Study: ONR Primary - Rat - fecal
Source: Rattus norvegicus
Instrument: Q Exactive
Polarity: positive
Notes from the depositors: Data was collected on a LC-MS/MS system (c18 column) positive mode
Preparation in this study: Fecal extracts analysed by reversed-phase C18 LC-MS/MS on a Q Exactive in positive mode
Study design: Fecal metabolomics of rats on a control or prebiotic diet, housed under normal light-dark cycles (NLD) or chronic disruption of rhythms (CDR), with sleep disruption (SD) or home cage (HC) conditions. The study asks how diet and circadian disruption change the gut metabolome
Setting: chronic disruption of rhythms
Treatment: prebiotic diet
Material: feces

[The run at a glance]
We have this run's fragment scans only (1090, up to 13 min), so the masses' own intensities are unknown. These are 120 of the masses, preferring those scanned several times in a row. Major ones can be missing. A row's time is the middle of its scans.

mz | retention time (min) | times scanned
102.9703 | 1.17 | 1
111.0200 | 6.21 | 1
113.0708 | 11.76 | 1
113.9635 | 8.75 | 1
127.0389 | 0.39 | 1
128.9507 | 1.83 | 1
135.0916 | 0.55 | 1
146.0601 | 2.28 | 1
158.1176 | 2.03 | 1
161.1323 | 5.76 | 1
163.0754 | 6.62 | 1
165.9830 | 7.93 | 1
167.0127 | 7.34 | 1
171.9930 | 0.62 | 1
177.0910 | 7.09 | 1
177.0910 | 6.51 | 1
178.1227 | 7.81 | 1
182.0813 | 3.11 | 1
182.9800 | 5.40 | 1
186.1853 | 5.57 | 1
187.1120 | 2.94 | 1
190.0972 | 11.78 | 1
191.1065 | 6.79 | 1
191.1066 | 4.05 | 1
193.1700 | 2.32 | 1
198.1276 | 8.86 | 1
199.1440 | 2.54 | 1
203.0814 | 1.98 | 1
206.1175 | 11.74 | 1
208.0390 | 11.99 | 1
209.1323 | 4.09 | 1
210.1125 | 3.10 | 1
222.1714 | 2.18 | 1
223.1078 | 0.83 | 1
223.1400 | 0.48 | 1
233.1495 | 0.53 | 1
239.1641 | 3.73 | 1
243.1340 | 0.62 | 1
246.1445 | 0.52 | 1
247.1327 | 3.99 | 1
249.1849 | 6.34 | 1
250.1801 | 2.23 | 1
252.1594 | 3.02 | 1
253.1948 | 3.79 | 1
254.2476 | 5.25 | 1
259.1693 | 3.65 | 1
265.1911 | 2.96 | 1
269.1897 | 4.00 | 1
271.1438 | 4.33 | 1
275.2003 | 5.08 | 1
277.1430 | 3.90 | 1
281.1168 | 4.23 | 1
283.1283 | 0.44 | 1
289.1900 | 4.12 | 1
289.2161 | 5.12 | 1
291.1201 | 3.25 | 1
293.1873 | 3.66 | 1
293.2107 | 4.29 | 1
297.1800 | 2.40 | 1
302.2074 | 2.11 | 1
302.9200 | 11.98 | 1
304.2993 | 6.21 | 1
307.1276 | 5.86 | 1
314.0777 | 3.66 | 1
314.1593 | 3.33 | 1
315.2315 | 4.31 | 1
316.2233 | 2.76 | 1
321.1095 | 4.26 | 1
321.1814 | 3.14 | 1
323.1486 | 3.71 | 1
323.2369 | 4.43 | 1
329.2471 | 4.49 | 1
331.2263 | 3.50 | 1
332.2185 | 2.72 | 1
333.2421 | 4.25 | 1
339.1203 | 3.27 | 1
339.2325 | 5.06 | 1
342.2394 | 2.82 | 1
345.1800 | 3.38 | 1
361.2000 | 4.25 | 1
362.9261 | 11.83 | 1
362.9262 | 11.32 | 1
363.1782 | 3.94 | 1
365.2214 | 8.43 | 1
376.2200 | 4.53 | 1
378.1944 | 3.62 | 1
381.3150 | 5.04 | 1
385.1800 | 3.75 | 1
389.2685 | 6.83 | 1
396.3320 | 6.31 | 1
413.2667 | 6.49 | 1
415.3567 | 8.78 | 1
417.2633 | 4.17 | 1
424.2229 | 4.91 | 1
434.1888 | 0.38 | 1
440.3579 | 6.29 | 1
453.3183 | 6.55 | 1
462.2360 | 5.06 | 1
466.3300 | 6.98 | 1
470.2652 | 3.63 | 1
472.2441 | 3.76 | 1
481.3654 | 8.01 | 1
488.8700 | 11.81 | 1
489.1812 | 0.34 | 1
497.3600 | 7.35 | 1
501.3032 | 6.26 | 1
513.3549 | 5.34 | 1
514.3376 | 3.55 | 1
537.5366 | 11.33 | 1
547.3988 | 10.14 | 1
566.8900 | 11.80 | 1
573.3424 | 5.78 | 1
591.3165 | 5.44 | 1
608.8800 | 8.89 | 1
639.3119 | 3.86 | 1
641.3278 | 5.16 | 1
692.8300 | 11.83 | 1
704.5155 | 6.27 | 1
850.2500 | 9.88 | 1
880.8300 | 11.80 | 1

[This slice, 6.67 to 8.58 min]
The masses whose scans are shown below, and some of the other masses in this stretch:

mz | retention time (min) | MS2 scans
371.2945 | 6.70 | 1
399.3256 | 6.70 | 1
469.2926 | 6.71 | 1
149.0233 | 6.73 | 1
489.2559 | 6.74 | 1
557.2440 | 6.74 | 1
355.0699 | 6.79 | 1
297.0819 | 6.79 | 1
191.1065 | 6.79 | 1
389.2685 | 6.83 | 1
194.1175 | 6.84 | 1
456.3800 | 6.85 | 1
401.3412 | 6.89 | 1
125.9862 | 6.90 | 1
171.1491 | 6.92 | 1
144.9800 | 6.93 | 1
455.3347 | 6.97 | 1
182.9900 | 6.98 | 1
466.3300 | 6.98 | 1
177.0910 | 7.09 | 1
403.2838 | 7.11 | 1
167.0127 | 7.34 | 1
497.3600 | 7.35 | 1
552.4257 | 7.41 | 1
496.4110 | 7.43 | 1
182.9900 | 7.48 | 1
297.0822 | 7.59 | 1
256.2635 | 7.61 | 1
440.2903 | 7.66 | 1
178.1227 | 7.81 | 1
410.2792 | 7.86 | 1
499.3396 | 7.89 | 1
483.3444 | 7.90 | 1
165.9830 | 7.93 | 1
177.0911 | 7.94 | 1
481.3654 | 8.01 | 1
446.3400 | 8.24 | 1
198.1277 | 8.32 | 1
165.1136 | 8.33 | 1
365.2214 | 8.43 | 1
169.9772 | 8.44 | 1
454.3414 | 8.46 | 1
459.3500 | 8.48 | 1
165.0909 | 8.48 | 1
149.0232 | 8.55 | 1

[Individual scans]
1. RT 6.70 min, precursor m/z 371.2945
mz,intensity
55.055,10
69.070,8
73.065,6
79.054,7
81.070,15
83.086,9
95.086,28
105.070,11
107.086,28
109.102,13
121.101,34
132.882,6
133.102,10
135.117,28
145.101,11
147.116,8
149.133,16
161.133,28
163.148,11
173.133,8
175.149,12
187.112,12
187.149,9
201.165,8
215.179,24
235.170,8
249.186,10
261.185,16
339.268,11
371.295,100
Likely Methyl Deoxycholate, COC(=O)CCC(C)C1CCC2C3CCC4CC(O)CCC4(C)C3CC(O)C12C or a close isomer (C25H42O4, [M+H-2H2O]+). Class: Steroids and steroid derivatives.
Assigned peaks:
- 371.295: C25H39O2+ precursor
- 339.268: C24H35O+
- 261.185: C17H25O2+
- 249.186: C16H25O2+
- 235.170: C15H23O2+
- 215.179: C16H23+
- 187.149: C14H19+
- 187.112: C13H15O+
- 175.149: C13H19+
- 173.133: C13H17+
- 163.148: C12H19+
- 161.133: C12H17+
- 149.133: C11H17+
- 147.116: C11H15+
- 145.101: C11H13+
- 135.117: C10H15+
- 133.102: C10H13+
- 121.101: C9H13+
- 109.102: C8H13+
- 107.086: C8H11+
- 105.070: C8H9+
- 95.086: C7H11+
- 83.086: C6H11+
- 81.070: C6H9+
- 79.054: C6H7+
- 73.065: C4H9O+
- 69.070: C5H9+
- 55.055: C4H7+
Candidates, with the chance of each:
- 0.18 Methyl Deoxycholate, COC(=O)CCC(C)C1CCC2C3CCC4CC(O)CCC4(C)C3CC(O)C12C as [M+H-2H2O]+
- 0.07 CC(CC(C)C1CCC2C3C(O)CC4CC(O)CCC4(C)C3CCC12C)C(=O)O as [M+H-2H2O]+
- 0.07 COC(=O)CCC(C)C1CCC2C3CCC4CC(O)CCC4(C)C3C(O)CC12C as [M+H-2H2O]+
- 0.04 CC(CCC(=O)O)C1CCC2C3C(O)C(C)C4CC(O)CCC4(C)C3CCC12C as [M+H-2H2O]+
- 0.04 COC(=O)CCC(C)C1CCC2C3CCC4C=CCCC4(C)C3CC(O)C12C as [M+H-H2O]+
- 0.60 none of these

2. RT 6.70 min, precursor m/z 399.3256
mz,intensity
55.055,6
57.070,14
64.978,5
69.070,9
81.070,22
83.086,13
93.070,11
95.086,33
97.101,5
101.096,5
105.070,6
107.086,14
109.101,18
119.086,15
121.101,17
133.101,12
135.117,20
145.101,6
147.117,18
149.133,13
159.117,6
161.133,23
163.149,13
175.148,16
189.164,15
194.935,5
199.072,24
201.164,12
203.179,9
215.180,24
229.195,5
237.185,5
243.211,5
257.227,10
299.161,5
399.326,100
Likely formula C27H46O4 ([M+H-2H2O]+, ion C27H43O2+). Class: Steroids and steroid derivatives.
Assigned peaks:
- 399.326: C27H43O2+ precursor
- 257.227: C19H29+
- 243.211: C18H27+
- 237.185: C15H25O2+
- 229.195: C17H25+
- 215.180: C16H23+
- 203.179: C15H23+
- 201.164: C15H21+
- 189.164: C14H21+
- 175.148: C13H19+
- 163.149: C12H19+
- 161.133: C12H17+
- 159.117: C12H15+
- 149.133: C11H17+
- 147.117: C11H15+
- 145.101: C11H13+
- 135.117: C10H15+
- 133.101: C10H13+
- 121.101: C9H13+
- 119.086: C9H11+
- 109.101: C8H13+
- 107.086: C8H11+
- 105.070: C8H9+
- 101.096: C6H13O+
- 97.101: C7H13+
- 95.086: C7H11+
- 93.070: C7H9+
- 83.086: C6H11+
- 81.070: C6H9+
- 69.070: C5H9+
- 57.070: C4H9+
- 55.055: C4H7+
Candidates, with the chance of each:
- 0.21 3beta,7beta-Dihydroxy-5beta-cholestan-26-oic acid, CC(CCCC(C)C1CCC2C3C(O)CC4CC(O)CCC4(C)C3CCC12C)C(=O)O as [M+H-2H2O]+
- 0.20 3-hydroxy-5-cholestenoic acid, CC(CCCC(C)C1CCC2C3CC=C4CC(O)CCC4(C)C3CCC12C)C(=O)O as [M+H-H2O]+
- 0.59 none of these

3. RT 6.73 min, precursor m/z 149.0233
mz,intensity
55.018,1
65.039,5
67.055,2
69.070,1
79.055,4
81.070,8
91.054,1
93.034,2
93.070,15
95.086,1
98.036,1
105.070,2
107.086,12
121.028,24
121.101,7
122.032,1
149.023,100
Ion formula C8H5O3+; adduct and structure open.

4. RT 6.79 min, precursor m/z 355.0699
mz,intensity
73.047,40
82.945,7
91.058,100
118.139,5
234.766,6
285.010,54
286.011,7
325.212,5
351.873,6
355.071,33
Reads as siloxane background ion.

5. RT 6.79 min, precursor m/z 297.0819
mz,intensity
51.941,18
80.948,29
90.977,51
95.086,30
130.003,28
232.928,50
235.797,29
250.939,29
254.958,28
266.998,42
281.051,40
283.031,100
Reads as metal adduct ion. A better scan would help confirm this.

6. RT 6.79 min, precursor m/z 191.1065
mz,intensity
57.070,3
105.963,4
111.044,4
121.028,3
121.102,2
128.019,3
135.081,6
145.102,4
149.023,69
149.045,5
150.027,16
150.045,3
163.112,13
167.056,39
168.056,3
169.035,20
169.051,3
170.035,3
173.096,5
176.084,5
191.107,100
Best ion formula, uncertain: C12H15O2+. A better scan would help confirm this.

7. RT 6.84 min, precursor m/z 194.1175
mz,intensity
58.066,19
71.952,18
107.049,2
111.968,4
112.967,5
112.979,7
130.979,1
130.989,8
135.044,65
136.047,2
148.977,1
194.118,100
Likely formula C11H16NO2 ([M]+, ion C11H16NO2+).
Assigned peaks:
- 194.118: C11H16NO2+ precursor
- 135.044: C8H7O2+
- 58.066: C3H8N+
Candidates for C11H16NO2 [M]+, with the chance of each:
- 0.48 (4-carboxyphenyl)methyl-trimethylazanium, C[N+](C)(C)Cc1ccc(C(=O)O)cc1
- 0.03 (3-carboxyphenyl)methyl-trimethylazanium, C[N+](C)(C)Cc1cccc(C(=O)O)c1
- 0.49 none of these

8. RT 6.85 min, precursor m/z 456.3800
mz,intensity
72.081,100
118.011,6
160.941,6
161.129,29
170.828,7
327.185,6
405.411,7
Best ion formula, uncertain: C25H50N3O4+.
Assigned peaks:
- 161.129: C7H17N2O2+
- 72.081: C4H10N+

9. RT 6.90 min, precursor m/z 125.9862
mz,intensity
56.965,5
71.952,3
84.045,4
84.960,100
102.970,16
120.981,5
Likely calcium adduct ion: CaC3H4NO2+.

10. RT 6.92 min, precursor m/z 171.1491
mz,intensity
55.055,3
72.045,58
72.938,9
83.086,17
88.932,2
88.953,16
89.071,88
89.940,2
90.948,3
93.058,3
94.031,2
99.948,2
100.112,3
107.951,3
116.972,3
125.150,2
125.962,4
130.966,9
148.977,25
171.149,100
Tentatively 3-Cyclohexyl-1,1-dimethylurea, CN(C)C(=O)NC1CCCCC1 (C9H18N2O, [M+H]+).
Assigned peaks:
- 171.149: C9H19N2O+ precursor
- 89.071: C3H9N2O+
- 83.086: C6H11+
- 72.045: C3H6NO+
Candidates for C9H18N2O [M+H]+, with the chance of each:
- 0.58 3-Cyclohexyl-1,1-dimethylurea, CN(C)C(=O)NC1CCCCC1
- 0.42 none of these

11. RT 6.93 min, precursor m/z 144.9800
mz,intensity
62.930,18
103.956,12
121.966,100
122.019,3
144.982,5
Reads as inorganic or metal-containing ion.

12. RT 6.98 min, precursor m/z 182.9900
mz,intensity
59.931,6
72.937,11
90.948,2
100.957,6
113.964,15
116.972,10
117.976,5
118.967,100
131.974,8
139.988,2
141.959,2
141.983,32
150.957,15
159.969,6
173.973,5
Reads as inorganic or metal-containing ion.

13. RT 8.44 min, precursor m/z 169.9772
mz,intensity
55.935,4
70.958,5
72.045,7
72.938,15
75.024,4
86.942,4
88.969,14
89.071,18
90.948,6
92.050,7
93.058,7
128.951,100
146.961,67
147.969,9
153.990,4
Reads as inorganic or metal-containing ion.

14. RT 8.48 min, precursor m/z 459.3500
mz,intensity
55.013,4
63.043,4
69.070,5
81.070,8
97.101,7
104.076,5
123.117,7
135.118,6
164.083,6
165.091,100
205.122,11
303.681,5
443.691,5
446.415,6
Low-mass fragments fit 135.118 C10H15+, 123.117 C9H15+, 97.101 C7H13+, 81.070 C6H9+. Formula candidates: C26H51O4S+, score 0.39.

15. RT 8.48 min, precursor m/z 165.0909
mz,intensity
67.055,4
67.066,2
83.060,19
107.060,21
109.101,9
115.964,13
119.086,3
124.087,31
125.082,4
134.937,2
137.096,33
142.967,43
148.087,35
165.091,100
Ion formula C10H13O2+; adduct and structure open.

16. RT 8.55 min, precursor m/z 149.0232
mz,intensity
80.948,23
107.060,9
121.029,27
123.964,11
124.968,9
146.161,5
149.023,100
Ion formula C8H5O3+; adduct and structure open.

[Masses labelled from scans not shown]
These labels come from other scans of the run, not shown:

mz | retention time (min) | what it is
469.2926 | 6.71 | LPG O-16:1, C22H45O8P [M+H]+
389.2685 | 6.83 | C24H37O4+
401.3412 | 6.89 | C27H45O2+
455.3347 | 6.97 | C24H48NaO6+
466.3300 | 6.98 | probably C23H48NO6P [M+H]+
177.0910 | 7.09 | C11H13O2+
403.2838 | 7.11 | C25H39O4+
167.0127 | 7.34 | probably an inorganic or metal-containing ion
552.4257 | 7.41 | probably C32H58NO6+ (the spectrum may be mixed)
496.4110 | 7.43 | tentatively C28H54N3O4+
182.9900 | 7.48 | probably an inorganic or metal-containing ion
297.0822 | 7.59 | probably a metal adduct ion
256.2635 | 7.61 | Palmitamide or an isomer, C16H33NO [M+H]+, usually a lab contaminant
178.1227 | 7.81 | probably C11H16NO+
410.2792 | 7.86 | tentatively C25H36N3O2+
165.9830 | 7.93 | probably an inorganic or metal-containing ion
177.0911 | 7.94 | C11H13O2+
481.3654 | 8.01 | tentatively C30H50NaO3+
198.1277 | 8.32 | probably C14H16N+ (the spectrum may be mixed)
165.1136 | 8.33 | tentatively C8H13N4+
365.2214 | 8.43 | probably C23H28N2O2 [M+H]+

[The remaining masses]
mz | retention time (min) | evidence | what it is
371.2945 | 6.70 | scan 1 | likely Methyl Deoxycholate or an isomer, C25H42O4 [M+H-2H2O]+
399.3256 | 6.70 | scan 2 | probably C27H46O4 [M+H-2H2O]+
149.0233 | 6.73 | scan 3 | probably C8H5O3+
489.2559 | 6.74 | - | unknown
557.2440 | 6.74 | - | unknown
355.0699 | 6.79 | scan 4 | probably a siloxane background ion
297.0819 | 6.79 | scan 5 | probably a metal adduct ion
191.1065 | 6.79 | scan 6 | tentatively C12H15O2+
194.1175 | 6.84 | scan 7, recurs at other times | probably C11H16NO2 [M]+ (perhaps background, or a peak's tail)
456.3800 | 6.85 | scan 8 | tentatively C25H50N3O4+
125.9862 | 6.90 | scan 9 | probably a calcium adduct ion
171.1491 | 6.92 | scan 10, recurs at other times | tentatively 3-Cyclohexyl-1,1-dimethylurea, C9H18N2O [M+H]+ (perhaps background, or a peak's tail)
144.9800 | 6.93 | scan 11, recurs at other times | probably an inorganic or metal-containing ion (perhaps background, or a peak's tail)
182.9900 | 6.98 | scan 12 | probably an inorganic or metal-containing ion
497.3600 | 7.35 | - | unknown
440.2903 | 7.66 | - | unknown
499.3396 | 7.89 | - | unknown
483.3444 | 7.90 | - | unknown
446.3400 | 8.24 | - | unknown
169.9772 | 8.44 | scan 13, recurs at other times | probably an inorganic or metal-containing ion (perhaps background, or a peak's tail)
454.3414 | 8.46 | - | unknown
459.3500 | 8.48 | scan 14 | unknown
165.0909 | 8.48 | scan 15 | probably C10H13O2+
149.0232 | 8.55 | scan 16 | probably C8H5O3+